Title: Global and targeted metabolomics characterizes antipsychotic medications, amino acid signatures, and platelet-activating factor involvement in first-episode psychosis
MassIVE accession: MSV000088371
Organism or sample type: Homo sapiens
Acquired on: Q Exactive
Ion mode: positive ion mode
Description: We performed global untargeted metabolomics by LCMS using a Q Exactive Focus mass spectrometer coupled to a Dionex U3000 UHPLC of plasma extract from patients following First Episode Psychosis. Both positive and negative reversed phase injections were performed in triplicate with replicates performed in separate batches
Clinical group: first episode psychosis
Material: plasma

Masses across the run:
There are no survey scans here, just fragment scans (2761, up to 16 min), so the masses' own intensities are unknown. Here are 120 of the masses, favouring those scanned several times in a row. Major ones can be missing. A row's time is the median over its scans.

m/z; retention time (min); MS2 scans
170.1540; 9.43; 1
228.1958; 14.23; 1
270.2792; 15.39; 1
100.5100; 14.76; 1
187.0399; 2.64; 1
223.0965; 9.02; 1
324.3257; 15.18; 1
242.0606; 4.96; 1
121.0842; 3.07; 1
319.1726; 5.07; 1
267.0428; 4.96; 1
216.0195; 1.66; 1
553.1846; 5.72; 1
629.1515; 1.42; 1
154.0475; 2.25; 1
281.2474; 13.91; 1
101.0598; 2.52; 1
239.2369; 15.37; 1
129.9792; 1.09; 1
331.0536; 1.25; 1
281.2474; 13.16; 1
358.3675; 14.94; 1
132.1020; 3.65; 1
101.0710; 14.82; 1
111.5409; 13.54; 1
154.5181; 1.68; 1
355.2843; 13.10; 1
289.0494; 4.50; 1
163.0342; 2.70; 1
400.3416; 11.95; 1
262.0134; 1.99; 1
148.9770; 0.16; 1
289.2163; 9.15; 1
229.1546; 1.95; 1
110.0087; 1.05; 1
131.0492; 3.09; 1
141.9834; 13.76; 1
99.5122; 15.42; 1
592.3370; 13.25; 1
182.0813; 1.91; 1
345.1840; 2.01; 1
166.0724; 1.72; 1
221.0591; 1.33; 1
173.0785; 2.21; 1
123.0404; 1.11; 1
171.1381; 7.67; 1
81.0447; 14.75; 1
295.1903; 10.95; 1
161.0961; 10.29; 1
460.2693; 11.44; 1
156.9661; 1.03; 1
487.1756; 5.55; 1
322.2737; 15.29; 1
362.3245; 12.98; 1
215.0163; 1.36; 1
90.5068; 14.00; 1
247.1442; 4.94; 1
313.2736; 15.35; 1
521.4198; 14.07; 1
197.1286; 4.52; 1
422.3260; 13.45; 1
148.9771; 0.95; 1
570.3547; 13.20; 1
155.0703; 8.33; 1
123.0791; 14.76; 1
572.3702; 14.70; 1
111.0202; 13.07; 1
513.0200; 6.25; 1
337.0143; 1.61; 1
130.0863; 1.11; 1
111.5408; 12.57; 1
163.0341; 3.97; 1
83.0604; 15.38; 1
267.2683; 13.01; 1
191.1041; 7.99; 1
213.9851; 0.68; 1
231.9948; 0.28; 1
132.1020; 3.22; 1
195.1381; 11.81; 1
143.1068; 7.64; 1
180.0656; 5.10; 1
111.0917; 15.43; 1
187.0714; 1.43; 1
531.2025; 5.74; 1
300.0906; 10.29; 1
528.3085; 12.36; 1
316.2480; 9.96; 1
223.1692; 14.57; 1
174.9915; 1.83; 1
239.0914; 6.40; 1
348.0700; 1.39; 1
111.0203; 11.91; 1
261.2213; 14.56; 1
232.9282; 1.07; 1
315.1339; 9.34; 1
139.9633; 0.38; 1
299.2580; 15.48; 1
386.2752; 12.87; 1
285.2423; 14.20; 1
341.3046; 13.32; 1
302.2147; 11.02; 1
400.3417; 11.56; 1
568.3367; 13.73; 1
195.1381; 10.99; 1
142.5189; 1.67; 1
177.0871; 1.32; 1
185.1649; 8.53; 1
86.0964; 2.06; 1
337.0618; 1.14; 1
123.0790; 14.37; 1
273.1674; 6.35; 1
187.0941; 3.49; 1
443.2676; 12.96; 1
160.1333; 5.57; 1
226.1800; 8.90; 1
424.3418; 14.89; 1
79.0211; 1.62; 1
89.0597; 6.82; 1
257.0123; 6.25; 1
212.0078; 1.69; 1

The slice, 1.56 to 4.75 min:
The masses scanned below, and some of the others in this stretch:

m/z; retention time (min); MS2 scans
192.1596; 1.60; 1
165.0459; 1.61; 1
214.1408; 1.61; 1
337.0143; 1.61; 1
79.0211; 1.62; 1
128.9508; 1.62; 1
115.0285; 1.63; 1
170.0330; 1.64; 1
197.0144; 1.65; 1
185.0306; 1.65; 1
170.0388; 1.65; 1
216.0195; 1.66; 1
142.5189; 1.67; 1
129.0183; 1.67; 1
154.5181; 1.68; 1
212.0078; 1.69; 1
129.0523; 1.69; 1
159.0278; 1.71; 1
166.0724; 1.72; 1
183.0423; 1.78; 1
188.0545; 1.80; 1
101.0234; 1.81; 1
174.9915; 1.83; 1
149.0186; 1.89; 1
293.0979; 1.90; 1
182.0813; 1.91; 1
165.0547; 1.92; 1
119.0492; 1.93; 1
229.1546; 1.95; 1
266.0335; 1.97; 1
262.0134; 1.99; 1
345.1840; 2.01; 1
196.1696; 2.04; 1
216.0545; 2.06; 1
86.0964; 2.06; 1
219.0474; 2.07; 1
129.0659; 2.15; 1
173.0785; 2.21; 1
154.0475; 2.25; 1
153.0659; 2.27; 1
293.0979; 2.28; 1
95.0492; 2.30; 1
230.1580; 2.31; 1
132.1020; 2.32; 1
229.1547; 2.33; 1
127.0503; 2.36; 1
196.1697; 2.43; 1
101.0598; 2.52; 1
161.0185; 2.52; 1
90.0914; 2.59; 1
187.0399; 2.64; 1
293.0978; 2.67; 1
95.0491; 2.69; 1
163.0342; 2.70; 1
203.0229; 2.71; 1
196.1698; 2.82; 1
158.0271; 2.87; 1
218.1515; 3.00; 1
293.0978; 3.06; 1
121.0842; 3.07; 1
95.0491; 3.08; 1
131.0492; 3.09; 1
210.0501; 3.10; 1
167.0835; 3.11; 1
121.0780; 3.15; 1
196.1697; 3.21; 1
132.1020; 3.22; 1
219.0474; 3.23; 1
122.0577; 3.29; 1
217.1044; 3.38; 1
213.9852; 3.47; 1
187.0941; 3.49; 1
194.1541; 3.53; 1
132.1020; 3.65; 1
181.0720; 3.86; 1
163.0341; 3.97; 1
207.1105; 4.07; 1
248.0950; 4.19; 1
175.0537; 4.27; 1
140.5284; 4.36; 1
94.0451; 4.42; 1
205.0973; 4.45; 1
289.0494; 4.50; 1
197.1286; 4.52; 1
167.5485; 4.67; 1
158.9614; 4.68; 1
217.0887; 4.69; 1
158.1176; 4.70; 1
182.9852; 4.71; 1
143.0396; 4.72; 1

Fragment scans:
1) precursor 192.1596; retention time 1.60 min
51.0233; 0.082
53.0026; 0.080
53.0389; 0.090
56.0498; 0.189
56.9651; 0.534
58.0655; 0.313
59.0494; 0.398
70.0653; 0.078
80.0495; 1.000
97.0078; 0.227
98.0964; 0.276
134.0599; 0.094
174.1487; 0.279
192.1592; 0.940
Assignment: [M+H]+ of C9H21NO3, probably Triisopropanolamine, CC(O)CN(CC(C)O)CC(C)O. Confidence 0.86. Likely class: Organonitrogen compounds.
Annotated peaks: m/z 192.1592 C9H22NO3+ (precursor); m/z 174.1487 C9H20NO2+ (loss of H2O); m/z 98.0964 C6H12N+; m/z 80.0495 C5H6N+; m/z 70.0653 C4H8N+; m/z 59.0494 C3H7O+; m/z 58.0655 C3H8N+; m/z 56.0498 C3H6N+; m/z 53.0389 C4H5+; m/z 53.0026 C3HO+; m/z 51.0233 C4H3+
Structure candidates for C9H21NO3 [M+H]+, most likely first: 0.86 Triisopropanolamine, CC(O)CN(CC(C)O)CC(C)O; 0.14 other

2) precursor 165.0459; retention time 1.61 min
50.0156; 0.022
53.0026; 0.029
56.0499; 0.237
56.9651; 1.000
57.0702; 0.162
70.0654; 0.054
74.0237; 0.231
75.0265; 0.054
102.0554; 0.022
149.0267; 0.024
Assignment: By mass alone: 74.0237 C2H4NO2+.

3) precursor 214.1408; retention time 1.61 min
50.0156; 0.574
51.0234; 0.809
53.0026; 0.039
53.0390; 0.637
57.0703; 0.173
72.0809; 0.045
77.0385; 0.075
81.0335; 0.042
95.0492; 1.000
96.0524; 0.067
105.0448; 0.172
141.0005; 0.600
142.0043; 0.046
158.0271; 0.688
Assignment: Appears at about the same time as scan 1, and the two masses fit one molecule, C9H21NO3, as [M+H]+ there and [M+Na]+ here. [M+Na]+ of C9H21NO3, probably Triisopropanolamine, CC(O)CN(CC(C)O)CC(C)O. Another ion of the same compound would help confirm this. Confidence 0.84.
Annotated peaks: m/z 95.0492 C6H7O+; m/z 81.0335 C5H5O+; m/z 77.0385 C6H5+; m/z 72.0809 C4H10N+; m/z 57.0703 C4H9+; m/z 53.0390 C4H5+; m/z 51.0234 C4H3+; m/z 50.0156 C4H2+•

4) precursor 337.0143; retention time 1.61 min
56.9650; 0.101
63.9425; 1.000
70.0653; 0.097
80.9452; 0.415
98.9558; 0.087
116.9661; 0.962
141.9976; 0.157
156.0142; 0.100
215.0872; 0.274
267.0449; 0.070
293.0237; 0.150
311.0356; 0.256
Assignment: Losses from the precursor: CO2 to 293.0237. By mass alone: 70.0653 C4H8N+.

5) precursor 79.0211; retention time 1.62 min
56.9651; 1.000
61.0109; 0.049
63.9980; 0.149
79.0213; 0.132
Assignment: Composition C2H7OS+; not identified further. Much of the strong signal is not assigned to this ion.

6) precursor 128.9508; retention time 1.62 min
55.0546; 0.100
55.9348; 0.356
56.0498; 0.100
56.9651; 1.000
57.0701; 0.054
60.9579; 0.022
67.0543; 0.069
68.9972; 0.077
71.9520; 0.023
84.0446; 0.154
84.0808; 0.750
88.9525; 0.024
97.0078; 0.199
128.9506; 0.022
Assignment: Likely iron adduct ion: FeC2H3NO2+. A better scan would help confirm this. Confidence 0.95.

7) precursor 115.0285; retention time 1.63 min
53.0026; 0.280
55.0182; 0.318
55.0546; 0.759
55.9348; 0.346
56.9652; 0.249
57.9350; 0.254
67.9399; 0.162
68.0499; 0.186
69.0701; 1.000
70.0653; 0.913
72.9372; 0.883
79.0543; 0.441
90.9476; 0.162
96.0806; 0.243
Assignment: By mass alone: 55.0182 C3H3O+.

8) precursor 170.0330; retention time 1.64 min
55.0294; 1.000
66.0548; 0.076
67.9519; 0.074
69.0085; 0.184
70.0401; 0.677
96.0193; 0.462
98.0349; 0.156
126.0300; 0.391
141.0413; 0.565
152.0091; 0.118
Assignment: By mass alone: 96.0193 C3H2N3O+, 70.0401 C2H4N3+, 69.0085 C2HN2O+, 55.0294 C2H3N2+.

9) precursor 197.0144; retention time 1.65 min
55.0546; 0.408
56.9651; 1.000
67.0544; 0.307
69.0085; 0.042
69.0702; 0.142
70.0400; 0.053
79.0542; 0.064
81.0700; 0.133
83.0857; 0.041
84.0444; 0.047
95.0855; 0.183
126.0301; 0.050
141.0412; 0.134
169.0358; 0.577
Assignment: By mass alone: 70.0400 C2H4N3+.

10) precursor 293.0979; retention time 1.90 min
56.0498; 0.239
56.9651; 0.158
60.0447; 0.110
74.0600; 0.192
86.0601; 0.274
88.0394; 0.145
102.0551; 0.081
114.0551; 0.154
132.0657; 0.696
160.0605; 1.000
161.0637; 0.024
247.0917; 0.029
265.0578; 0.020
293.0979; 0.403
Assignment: C10H16N2O8, seen as [M+H]+. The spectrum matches EDTA, O=C(O)CN(CCN(CC(=O)O)CC(=O)O)CC(=O)O (MSI level 2). Class: Organic acids and derivatives > Carboxylic acids and derivatives.
Annotated peaks: m/z 293.0979 C10H17N2O8+ (precursor); m/z 247.0917 C9H15N2O6+ (loss of CH2O2); m/z 160.0605 C6H10NO4+ from *CCN(CC(=O)O)CC(=O)O; m/z 132.0657 C5H10NO3+; m/z 114.0551 C5H8NO2+; m/z 102.0551 C4H8NO2+; m/z 88.0394 C3H6NO2+; m/z 86.0601 C4H8NO+; m/z 74.0600 C3H8NO+; m/z 60.0447 C2H6NO+; m/z 56.0498 C3H6N+

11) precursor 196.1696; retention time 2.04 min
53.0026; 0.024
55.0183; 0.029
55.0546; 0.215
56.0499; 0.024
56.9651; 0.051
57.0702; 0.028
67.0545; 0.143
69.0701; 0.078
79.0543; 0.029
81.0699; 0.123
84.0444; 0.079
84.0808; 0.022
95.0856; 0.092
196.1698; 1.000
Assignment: Ion C12H22NO+, likely [M+H]+ of C12H21NO; structure open. Confidence 0.75.
Annotated peaks: m/z 196.1698 C12H22NO+ (precursor); m/z 95.0856 C7H11+; m/z 84.0808 C5H10N+; m/z 84.0444 C4H6NO+; m/z 81.0699 C6H9+; m/z 79.0543 C6H7+; m/z 69.0701 C5H9+; m/z 67.0545 C5H7+; m/z 57.0702 C4H9+; m/z 56.0499 C3H6N+; m/z 55.0546 C4H7+; m/z 55.0183 C3H3O+; m/z 53.0026 C3HO+
Structure candidates for C12H21NO [M+H]+, most likely first: 0.16 5-[(E)-oct-1-enyl]pyrrolidin-2-one, CCCCCCC=CC1CCC(=O)N1; 0.84 other

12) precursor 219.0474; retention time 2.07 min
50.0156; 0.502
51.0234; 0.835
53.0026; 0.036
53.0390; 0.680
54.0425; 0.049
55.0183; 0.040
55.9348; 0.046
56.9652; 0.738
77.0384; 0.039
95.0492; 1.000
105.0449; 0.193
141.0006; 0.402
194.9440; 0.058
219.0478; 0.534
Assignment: C12H10O2S, seen as [M+H]+; assigned to Diphenylsulfone, O=S(=O)(c1ccccc1)c1ccccc1. Confidence 0.93. Likely class: Benzene and substituted derivatives.
Annotated peaks: m/z 219.0478 C12H11O2S+ (precursor); m/z 141.0006 C6H5O2S+ from *S(=O)(=O)c1ccccc1; m/z 95.0492 C6H7O+; m/z 55.0183 C3H3O+; m/z 53.0390 C4H5+; m/z 51.0234 C4H3+; m/z 50.0156 C4H2+•
Structure candidates for C12H10O2S [M+H]+, most likely first: 0.93 Diphenylsulfone, O=S(=O)(c1ccccc1)c1ccccc1; 0.07 other

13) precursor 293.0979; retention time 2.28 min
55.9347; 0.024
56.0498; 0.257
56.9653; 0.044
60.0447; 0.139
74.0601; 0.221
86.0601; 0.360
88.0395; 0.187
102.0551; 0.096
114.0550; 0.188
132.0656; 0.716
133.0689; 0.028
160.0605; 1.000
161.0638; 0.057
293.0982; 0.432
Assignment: [M+H]+, C10H16N2O8, O=C(O)CN(CCN(CC(=O)O)CC(=O)O)CC(=O)O, EDTA [level 2]. Class: Organic acids and derivatives / Carboxylic acids and derivatives.
Annotated peaks: m/z 293.0982 C10H17N2O8+ (precursor); m/z 160.0605 C6H10NO4+ from *CCN(CC(=O)O)CC(=O)O; m/z 132.0656 C5H10NO3+; m/z 114.0550 C5H8NO2+; m/z 102.0551 C4H8NO2+; m/z 88.0395 C3H6NO2+; m/z 86.0601 C4H8NO+; m/z 74.0601 C3H8NO+; m/z 60.0447 C2H6NO+; m/z 56.0498 C3H6N+

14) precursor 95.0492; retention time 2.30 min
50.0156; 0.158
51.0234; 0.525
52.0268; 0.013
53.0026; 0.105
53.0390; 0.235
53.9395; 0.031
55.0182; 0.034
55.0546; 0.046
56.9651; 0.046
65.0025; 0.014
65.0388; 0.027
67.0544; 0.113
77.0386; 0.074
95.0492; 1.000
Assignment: Composition C6H7O+; not identified further. Confidence 1.00. Likely class: Phenols.
Annotated peaks: m/z 95.0492 C6H7O+ (precursor); m/z 77.0386 C6H5+ (loss of H2O); m/z 67.0544 C5H7+ (loss of CO); m/z 65.0388 C5H5+ (loss of CH2O); m/z 55.0182 C3H3O+ (loss of C3H4); m/z 53.0390 C4H5+ (loss of C2H2O); m/z 53.0026 C3HO+ (loss of C3H6); m/z 51.0234 C4H3+ (loss of C2H4O); m/z 50.0156 C4H2+•

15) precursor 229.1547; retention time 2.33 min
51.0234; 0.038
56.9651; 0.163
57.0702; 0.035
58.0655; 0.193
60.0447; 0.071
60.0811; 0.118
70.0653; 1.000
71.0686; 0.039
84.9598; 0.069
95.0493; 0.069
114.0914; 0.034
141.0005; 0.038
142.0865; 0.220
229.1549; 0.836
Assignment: Composition C11H21N2O3+; not identified further. Confidence 1.00. Likely class: Carboxylic acids and derivatives.
Annotated peaks: m/z 229.1549 C11H21N2O3+ (precursor); m/z 142.0865 C7H12NO2+ (loss of C4H9NO); m/z 95.0493 C6H7O+; m/z 70.0653 C4H8N+; m/z 60.0811 C3H10N+; m/z 60.0447 C2H6NO+; m/z 58.0655 C3H8N+

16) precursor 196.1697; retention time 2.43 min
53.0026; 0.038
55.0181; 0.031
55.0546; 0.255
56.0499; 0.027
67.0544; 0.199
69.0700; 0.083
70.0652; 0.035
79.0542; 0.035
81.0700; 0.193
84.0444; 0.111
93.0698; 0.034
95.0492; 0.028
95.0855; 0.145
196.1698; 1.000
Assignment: Ion C12H22NO+, likely [M+H]+ of C12H21NO; structure open. Confidence 0.75.
Annotated peaks: m/z 196.1698 C12H22NO+ (precursor); m/z 95.0855 C7H11+; m/z 95.0492 C6H7O+; m/z 93.0698 C7H9+; m/z 84.0444 C4H6NO+; m/z 81.0700 C6H9+; m/z 79.0542 C6H7+; m/z 70.0652 C4H8N+; m/z 69.0700 C5H9+; m/z 67.0544 C5H7+; m/z 56.0499 C3H6N+; m/z 55.0546 C4H7+; m/z 55.0181 C3H3O+; m/z 53.0026 C3HO+
Structure candidates for C12H21NO [M+H]+, most likely first: 0.16 5-[(E)-oct-1-enyl]pyrrolidin-2-one, CCCCCCC=CC1CCC(=O)N1; 0.84 other

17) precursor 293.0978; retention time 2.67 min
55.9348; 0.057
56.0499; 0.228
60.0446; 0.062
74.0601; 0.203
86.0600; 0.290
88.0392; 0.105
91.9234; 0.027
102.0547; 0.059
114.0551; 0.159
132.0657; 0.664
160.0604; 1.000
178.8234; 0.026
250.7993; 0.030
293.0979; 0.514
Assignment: Neutral formula C10H16N2O8 ([M+H]+); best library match EDTA, SMILES O=C(O)CN(CCN(CC(=O)O)CC(=O)O)CC(=O)O.
Annotated peaks: m/z 293.0979 C10H17N2O8+ (precursor); m/z 160.0604 C6H10NO4+ from *CCN(CC(=O)O)CC(=O)O; m/z 132.0657 C5H10NO3+; m/z 114.0551 C5H8NO2+; m/z 102.0547 C4H8NO2+; m/z 88.0392 C3H6NO2+; m/z 86.0600 C4H8NO+; m/z 74.0601 C3H8NO+; m/z 60.0446 C2H6NO+; m/z 56.0499 C3H6N+

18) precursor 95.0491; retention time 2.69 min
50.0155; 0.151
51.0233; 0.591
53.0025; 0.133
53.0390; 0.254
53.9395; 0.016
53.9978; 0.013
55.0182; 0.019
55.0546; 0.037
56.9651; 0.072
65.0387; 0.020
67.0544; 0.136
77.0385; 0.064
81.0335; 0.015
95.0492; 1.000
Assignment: Composition C6H7O+; not identified further. Confidence 1.00. Likely class: Phenols.
Annotated peaks: m/z 95.0492 C6H7O+ (precursor); m/z 77.0385 C6H5+ (loss of H2O); m/z 67.0544 C5H7+ (loss of CO); m/z 53.0390 C4H5+ (loss of C2H2O); m/z 53.0025 C3HO+ (loss of C3H6); m/z 51.0233 C4H3+ (loss of C2H4O); m/z 50.0155 C4H2+•

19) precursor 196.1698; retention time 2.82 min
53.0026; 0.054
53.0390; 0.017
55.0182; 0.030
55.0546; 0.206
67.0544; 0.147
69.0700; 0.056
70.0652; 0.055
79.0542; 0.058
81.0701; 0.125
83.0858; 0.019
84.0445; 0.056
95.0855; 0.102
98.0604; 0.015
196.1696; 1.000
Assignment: Ion C12H22NO+, likely [M+H]+ of C12H21NO; structure open. Confidence 0.74.
Annotated peaks: m/z 196.1696 C12H22NO+ (precursor); m/z 98.0604 C5H8NO+ (loss of C7H14); m/z 95.0855 C7H11+; m/z 84.0445 C4H6NO+; m/z 83.0858 C6H11+; m/z 81.0701 C6H9+; m/z 79.0542 C6H7+; m/z 70.0652 C4H8N+; m/z 69.0700 C5H9+; m/z 67.0544 C5H7+; m/z 55.0546 C4H7+; m/z 55.0182 C3H3O+; m/z 53.0390 C4H5+; m/z 53.0026 C3HO+
Structure candidates for C12H21NO [M+H]+, most likely first: 0.16 5-[(E)-oct-1-enyl]pyrrolidin-2-one, CCCCCCC=CC1CCC(=O)N1; 0.84 other

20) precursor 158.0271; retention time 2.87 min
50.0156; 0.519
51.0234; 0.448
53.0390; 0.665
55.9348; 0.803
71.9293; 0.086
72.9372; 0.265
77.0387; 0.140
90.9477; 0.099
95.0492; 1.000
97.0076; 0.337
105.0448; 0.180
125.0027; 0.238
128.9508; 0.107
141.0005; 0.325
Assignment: Composition C6H8NO2S+; not identified further. Confidence 1.00. Likely class: Benzene and substituted derivatives.
Annotated peaks: m/z 141.0005 C6H5O2S+ (loss of NH3); m/z 95.0492 C6H7O+ (loss of HNOS); m/z 77.0387 C6H5+ (loss of H3NO2S); m/z 53.0390 C4H5+; m/z 51.0234 C4H3+; m/z 50.0156 C4H2+•

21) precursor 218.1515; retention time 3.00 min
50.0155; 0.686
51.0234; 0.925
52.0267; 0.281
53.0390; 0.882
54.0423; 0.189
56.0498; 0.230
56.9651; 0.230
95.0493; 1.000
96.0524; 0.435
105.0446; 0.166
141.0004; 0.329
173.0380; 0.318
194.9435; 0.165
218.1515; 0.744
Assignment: Composition C12H21NNaO+; not identified further. Another ion of the same compound would help confirm this. Confidence 0.98.
Annotated peaks: m/z 218.1515 C12H21NNaO+ (precursor); m/z 95.0493 C6H7O+; m/z 56.0498 C3H6N+; m/z 53.0390 C4H5+; m/z 51.0234 C4H3+; m/z 50.0155 C4H2+•

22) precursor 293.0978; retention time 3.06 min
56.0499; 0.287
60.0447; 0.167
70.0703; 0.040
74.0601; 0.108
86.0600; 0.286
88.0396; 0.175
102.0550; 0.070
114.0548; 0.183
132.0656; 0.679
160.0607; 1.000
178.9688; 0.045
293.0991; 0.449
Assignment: Putatively EDTA (C10H16N2O8, [M+H]+): O=C(O)CN(CCN(CC(=O)O)CC(=O)O)CC(=O)O.
Annotated peaks: m/z 293.0991 C10H17N2O8+ (precursor); m/z 160.0607 C6H10NO4+ from *CCN(CC(=O)O)CC(=O)O; m/z 132.0656 C5H10NO3+; m/z 114.0548 C5H8NO2+; m/z 102.0550 C4H8NO2+; m/z 88.0396 C3H6NO2+; m/z 86.0600 C4H8NO+; m/z 74.0601 C3H8NO+; m/z 60.0447 C2H6NO+; m/z 56.0499 C3H6N+

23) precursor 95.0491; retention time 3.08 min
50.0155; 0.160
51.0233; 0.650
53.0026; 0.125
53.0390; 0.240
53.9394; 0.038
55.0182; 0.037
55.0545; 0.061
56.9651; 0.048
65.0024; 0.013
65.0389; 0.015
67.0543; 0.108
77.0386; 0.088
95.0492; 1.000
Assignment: Composition C6H7O+; not identified further. Confidence 1.00. Likely class: Phenols.
Annotated peaks: m/z 95.0492 C6H7O+ (precursor); m/z 77.0386 C6H5+ (loss of H2O); m/z 67.0543 C5H7+ (loss of CO); m/z 55.0182 C3H3O+ (loss of C3H4); m/z 53.0390 C4H5+ (loss of C2H2O); m/z 53.0026 C3HO+ (loss of C3H6); m/z 51.0233 C4H3+ (loss of C2H4O); m/z 50.0155 C4H2+•

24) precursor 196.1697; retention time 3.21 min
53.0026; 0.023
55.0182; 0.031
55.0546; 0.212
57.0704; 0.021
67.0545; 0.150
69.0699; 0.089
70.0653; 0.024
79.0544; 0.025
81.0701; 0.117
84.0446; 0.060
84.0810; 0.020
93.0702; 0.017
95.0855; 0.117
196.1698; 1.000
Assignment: Ion C12H22NO+, likely [M+H]+ of C12H21NO; structure open. Confidence 0.75.
Annotated peaks: m/z 196.1698 C12H22NO+ (precursor); m/z 95.0855 C7H11+; m/z 93.0702 C7H9+; m/z 84.0810 C5H10N+; m/z 84.0446 C4H6NO+; m/z 81.0701 C6H9+; m/z 79.0544 C6H7+; m/z 70.0653 C4H8N+; m/z 69.0699 C5H9+; m/z 67.0545 C5H7+; m/z 57.0704 C4H9+; m/z 55.0546 C4H7+; m/z 55.0182 C3H3O+; m/z 53.0026 C3HO+
Structure candidates for C12H21NO [M+H]+, most likely first: 0.16 5-[(E)-oct-1-enyl]pyrrolidin-2-one, CCCCCCC=CC1CCC(=O)N1; 0.84 other

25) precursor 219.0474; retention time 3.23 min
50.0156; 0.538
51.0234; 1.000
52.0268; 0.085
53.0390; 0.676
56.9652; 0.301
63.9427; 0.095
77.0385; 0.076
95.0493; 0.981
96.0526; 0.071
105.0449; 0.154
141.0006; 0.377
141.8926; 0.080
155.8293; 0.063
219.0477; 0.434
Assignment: C12H10O2S, seen as [M+H]+; assigned to Diphenylsulfone, O=S(=O)(c1ccccc1)c1ccccc1. Confidence 0.93. Likely class: Benzene and substituted derivatives.
Annotated peaks: m/z 219.0477 C12H11O2S+ (precursor); m/z 141.0006 C6H5O2S+ from *S(=O)(=O)c1ccccc1; m/z 95.0493 C6H7O+; m/z 77.0385 C6H5+ phenyl; m/z 53.0390 C4H5+; m/z 51.0234 C4H3+; m/z 50.0156 C4H2+•
Structure candidates for C12H10O2S [M+H]+, most likely first: 0.93 Diphenylsulfone, O=S(=O)(c1ccccc1)c1ccccc1; 0.07 other

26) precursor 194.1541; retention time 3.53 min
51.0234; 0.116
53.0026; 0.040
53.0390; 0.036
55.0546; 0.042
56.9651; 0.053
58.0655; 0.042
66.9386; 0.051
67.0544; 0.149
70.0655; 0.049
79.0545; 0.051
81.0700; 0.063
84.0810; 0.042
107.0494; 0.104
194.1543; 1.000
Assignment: Ion formula probably C12H20NO+. Confidence 0.75.
Annotated peaks: m/z 194.1543 C12H20NO+ (precursor); m/z 107.0494 C7H7O+ (loss of C5H13N); m/z 84.0810 C5H10N+; m/z 81.0700 C6H9+; m/z 79.0545 C6H7+; m/z 70.0655 C4H8N+; m/z 67.0544 C5H7+; m/z 58.0655 C3H8N+; m/z 55.0546 C4H7+; m/z 53.0390 C4H5+; m/z 53.0026 C3HO+; m/z 51.0234 C4H3+
Structure candidates for C12H19NO [M+H]+, most likely first: 0.23 1-azatricyclo[7.3.1.05,13]tridecan-2-one, O=C1CCC2CCCC3CCCN1C32; 0.77 other

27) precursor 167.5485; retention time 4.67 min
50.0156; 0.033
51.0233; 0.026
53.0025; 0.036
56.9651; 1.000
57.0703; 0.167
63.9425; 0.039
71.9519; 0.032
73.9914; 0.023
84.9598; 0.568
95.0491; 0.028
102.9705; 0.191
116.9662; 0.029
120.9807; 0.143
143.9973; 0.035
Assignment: Reads as inorganic or metal-containing ion. Confidence 0.80.

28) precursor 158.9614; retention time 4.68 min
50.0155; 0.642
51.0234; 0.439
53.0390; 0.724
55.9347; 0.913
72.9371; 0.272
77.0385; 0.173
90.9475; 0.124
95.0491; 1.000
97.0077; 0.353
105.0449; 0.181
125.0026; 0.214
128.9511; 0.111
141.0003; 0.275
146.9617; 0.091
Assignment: Reads as salt cluster ion. Confidence 0.97.

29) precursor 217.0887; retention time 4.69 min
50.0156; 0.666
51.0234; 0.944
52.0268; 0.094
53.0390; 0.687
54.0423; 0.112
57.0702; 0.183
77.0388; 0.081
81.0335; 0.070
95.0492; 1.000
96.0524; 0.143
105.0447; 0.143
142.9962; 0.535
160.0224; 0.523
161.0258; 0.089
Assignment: By mass alone: 95.0492 C6H7O+, 81.0335 C5H5O+, 57.0702 C4H9+, 53.0390 C4H5+, 51.0234 C4H3+. Formula candidates: C10H17O3S+ 0.16.

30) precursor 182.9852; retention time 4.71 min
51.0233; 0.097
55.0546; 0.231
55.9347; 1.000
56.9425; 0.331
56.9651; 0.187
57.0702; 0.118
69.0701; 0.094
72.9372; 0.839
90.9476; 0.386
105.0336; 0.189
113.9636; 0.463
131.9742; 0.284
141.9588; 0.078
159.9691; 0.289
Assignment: Reads as inorganic or metal-containing ion. Confidence 0.80.

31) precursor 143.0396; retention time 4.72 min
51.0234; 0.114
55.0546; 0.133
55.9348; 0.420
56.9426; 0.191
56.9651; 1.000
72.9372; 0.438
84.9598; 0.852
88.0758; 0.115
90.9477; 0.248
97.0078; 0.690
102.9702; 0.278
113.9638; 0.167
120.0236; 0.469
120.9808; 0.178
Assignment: No annotation.

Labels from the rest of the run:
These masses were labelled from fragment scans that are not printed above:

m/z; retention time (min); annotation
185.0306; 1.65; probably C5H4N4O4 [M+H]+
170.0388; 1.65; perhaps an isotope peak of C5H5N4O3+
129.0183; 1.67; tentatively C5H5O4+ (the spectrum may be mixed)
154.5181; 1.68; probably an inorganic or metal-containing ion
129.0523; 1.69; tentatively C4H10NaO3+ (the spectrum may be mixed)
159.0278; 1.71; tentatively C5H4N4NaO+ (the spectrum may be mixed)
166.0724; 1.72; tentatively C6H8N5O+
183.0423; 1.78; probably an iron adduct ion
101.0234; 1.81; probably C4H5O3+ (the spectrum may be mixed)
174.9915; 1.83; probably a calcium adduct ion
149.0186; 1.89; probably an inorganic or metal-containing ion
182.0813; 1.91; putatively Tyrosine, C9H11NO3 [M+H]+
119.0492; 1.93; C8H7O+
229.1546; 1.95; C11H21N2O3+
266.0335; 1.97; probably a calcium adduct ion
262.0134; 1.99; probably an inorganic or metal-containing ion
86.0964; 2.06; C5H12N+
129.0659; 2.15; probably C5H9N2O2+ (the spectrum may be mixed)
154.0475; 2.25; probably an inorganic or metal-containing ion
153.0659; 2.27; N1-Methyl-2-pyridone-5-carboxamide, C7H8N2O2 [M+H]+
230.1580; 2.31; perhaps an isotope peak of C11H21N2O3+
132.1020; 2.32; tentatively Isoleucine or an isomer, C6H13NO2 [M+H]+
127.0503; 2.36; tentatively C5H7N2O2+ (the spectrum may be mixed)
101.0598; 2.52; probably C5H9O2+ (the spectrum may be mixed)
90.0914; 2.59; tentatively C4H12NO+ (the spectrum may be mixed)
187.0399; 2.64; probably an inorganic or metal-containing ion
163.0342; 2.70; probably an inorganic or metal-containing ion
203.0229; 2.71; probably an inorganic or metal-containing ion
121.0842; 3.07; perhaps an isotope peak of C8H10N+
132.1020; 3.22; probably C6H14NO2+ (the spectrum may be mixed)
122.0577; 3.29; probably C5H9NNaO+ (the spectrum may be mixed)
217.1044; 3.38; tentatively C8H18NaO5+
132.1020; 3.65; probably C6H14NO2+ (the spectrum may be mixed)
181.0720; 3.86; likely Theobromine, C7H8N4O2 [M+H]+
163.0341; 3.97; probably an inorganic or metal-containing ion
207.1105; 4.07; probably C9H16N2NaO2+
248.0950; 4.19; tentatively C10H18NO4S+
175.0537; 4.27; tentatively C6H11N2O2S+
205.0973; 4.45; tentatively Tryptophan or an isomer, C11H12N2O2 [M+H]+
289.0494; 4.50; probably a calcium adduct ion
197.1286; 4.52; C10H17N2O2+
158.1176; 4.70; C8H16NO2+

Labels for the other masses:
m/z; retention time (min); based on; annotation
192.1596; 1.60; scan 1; likely Triisopropanolamine, C9H21NO3 [M+H]+, usually a lab contaminant
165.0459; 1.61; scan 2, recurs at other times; unknown (perhaps background, or a peak's tail)
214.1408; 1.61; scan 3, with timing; probably [M+Na]+ of the molecule that gives 192.1596 (likely Triisopropanolamine), usually a lab contaminant
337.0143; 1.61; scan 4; unknown
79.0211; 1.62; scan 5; probably C2H7OS+ (the spectrum may be mixed)
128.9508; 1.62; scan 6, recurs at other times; probably an iron adduct ion (perhaps background, or a peak's tail)
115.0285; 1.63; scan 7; unknown
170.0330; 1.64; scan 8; unknown
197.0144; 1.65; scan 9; unknown
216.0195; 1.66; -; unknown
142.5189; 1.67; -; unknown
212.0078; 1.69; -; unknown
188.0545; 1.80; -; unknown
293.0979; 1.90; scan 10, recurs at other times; putatively EDTA, C10H16N2O8 [M+H]+, usually a lab contaminant (perhaps background, or a peak's tail)
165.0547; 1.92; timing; probably [M+H-NH3]+ of the molecule that gives 182.0813 (putatively Tyrosine)
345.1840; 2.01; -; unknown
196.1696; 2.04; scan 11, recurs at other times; probably C12H21NO [M+H]+ (perhaps background, or a peak's tail)
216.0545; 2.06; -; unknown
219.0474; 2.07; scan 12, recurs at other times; Diphenylsulfone, C12H10O2S [M+H]+, usually a lab contaminant (perhaps background, or a peak's tail)
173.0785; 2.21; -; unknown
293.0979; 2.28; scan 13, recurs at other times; putatively EDTA, C10H16N2O8 [M+H]+, usually a lab contaminant (perhaps background, or a peak's tail)
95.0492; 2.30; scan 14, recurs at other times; C6H7O+ (perhaps background, or a peak's tail)
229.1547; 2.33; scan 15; C11H21N2O3+
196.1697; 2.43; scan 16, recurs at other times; probably C12H21NO [M+H]+ (perhaps background, or a peak's tail)
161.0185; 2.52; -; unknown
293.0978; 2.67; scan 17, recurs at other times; putatively EDTA, C10H16N2O8 [M+H]+, usually a lab contaminant (perhaps background, or a peak's tail)
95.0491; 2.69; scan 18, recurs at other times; C6H7O+ (perhaps background, or a peak's tail)
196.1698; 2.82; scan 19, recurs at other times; probably C12H21NO [M+H]+ (perhaps background, or a peak's tail)
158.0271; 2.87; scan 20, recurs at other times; C6H8NO2S+ (perhaps background, or a peak's tail)
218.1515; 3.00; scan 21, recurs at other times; probably C12H21NNaO+ (perhaps background, or a peak's tail)
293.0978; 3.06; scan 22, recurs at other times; putatively EDTA, C10H16N2O8 [M+H]+, usually a lab contaminant (perhaps background, or a peak's tail)
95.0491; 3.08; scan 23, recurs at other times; C6H7O+ (perhaps background, or a peak's tail)
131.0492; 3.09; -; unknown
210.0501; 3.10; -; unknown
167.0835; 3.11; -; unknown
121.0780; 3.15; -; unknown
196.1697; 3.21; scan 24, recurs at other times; probably C12H21NO [M+H]+ (perhaps background, or a peak's tail)
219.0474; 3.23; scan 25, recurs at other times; Diphenylsulfone, C12H10O2S [M+H]+, usually a lab contaminant (perhaps background, or a peak's tail)
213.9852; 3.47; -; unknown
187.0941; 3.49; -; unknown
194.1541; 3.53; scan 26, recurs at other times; tentatively C12H20NO+ (perhaps background, or a peak's tail)
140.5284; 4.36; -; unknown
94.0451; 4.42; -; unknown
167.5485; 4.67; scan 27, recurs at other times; probably an inorganic or metal-containing ion (perhaps background, or a peak's tail)
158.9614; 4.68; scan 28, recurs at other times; probably a salt cluster ion (perhaps background, or a peak's tail)
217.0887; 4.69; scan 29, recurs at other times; unknown (perhaps background, or a peak's tail)
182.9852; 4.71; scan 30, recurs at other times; probably an inorganic or metal-containing ion (perhaps background, or a peak's tail)
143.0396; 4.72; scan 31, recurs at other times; unknown (perhaps background, or a peak's tail)

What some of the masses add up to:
- At 1.60 min, 2 masses probably come from one molecule, likely Triisopropanolamine (C9H21NO3), usually a lab contaminant: 192.1596 [M+H]+ and 214.1408 [M+Na]+.
- At 1.91 min, 2 masses probably come from one molecule, putatively Tyrosine (C9H11NO3): 182.0813 [M+H]+ and 165.0547 [M+H-NH3]+.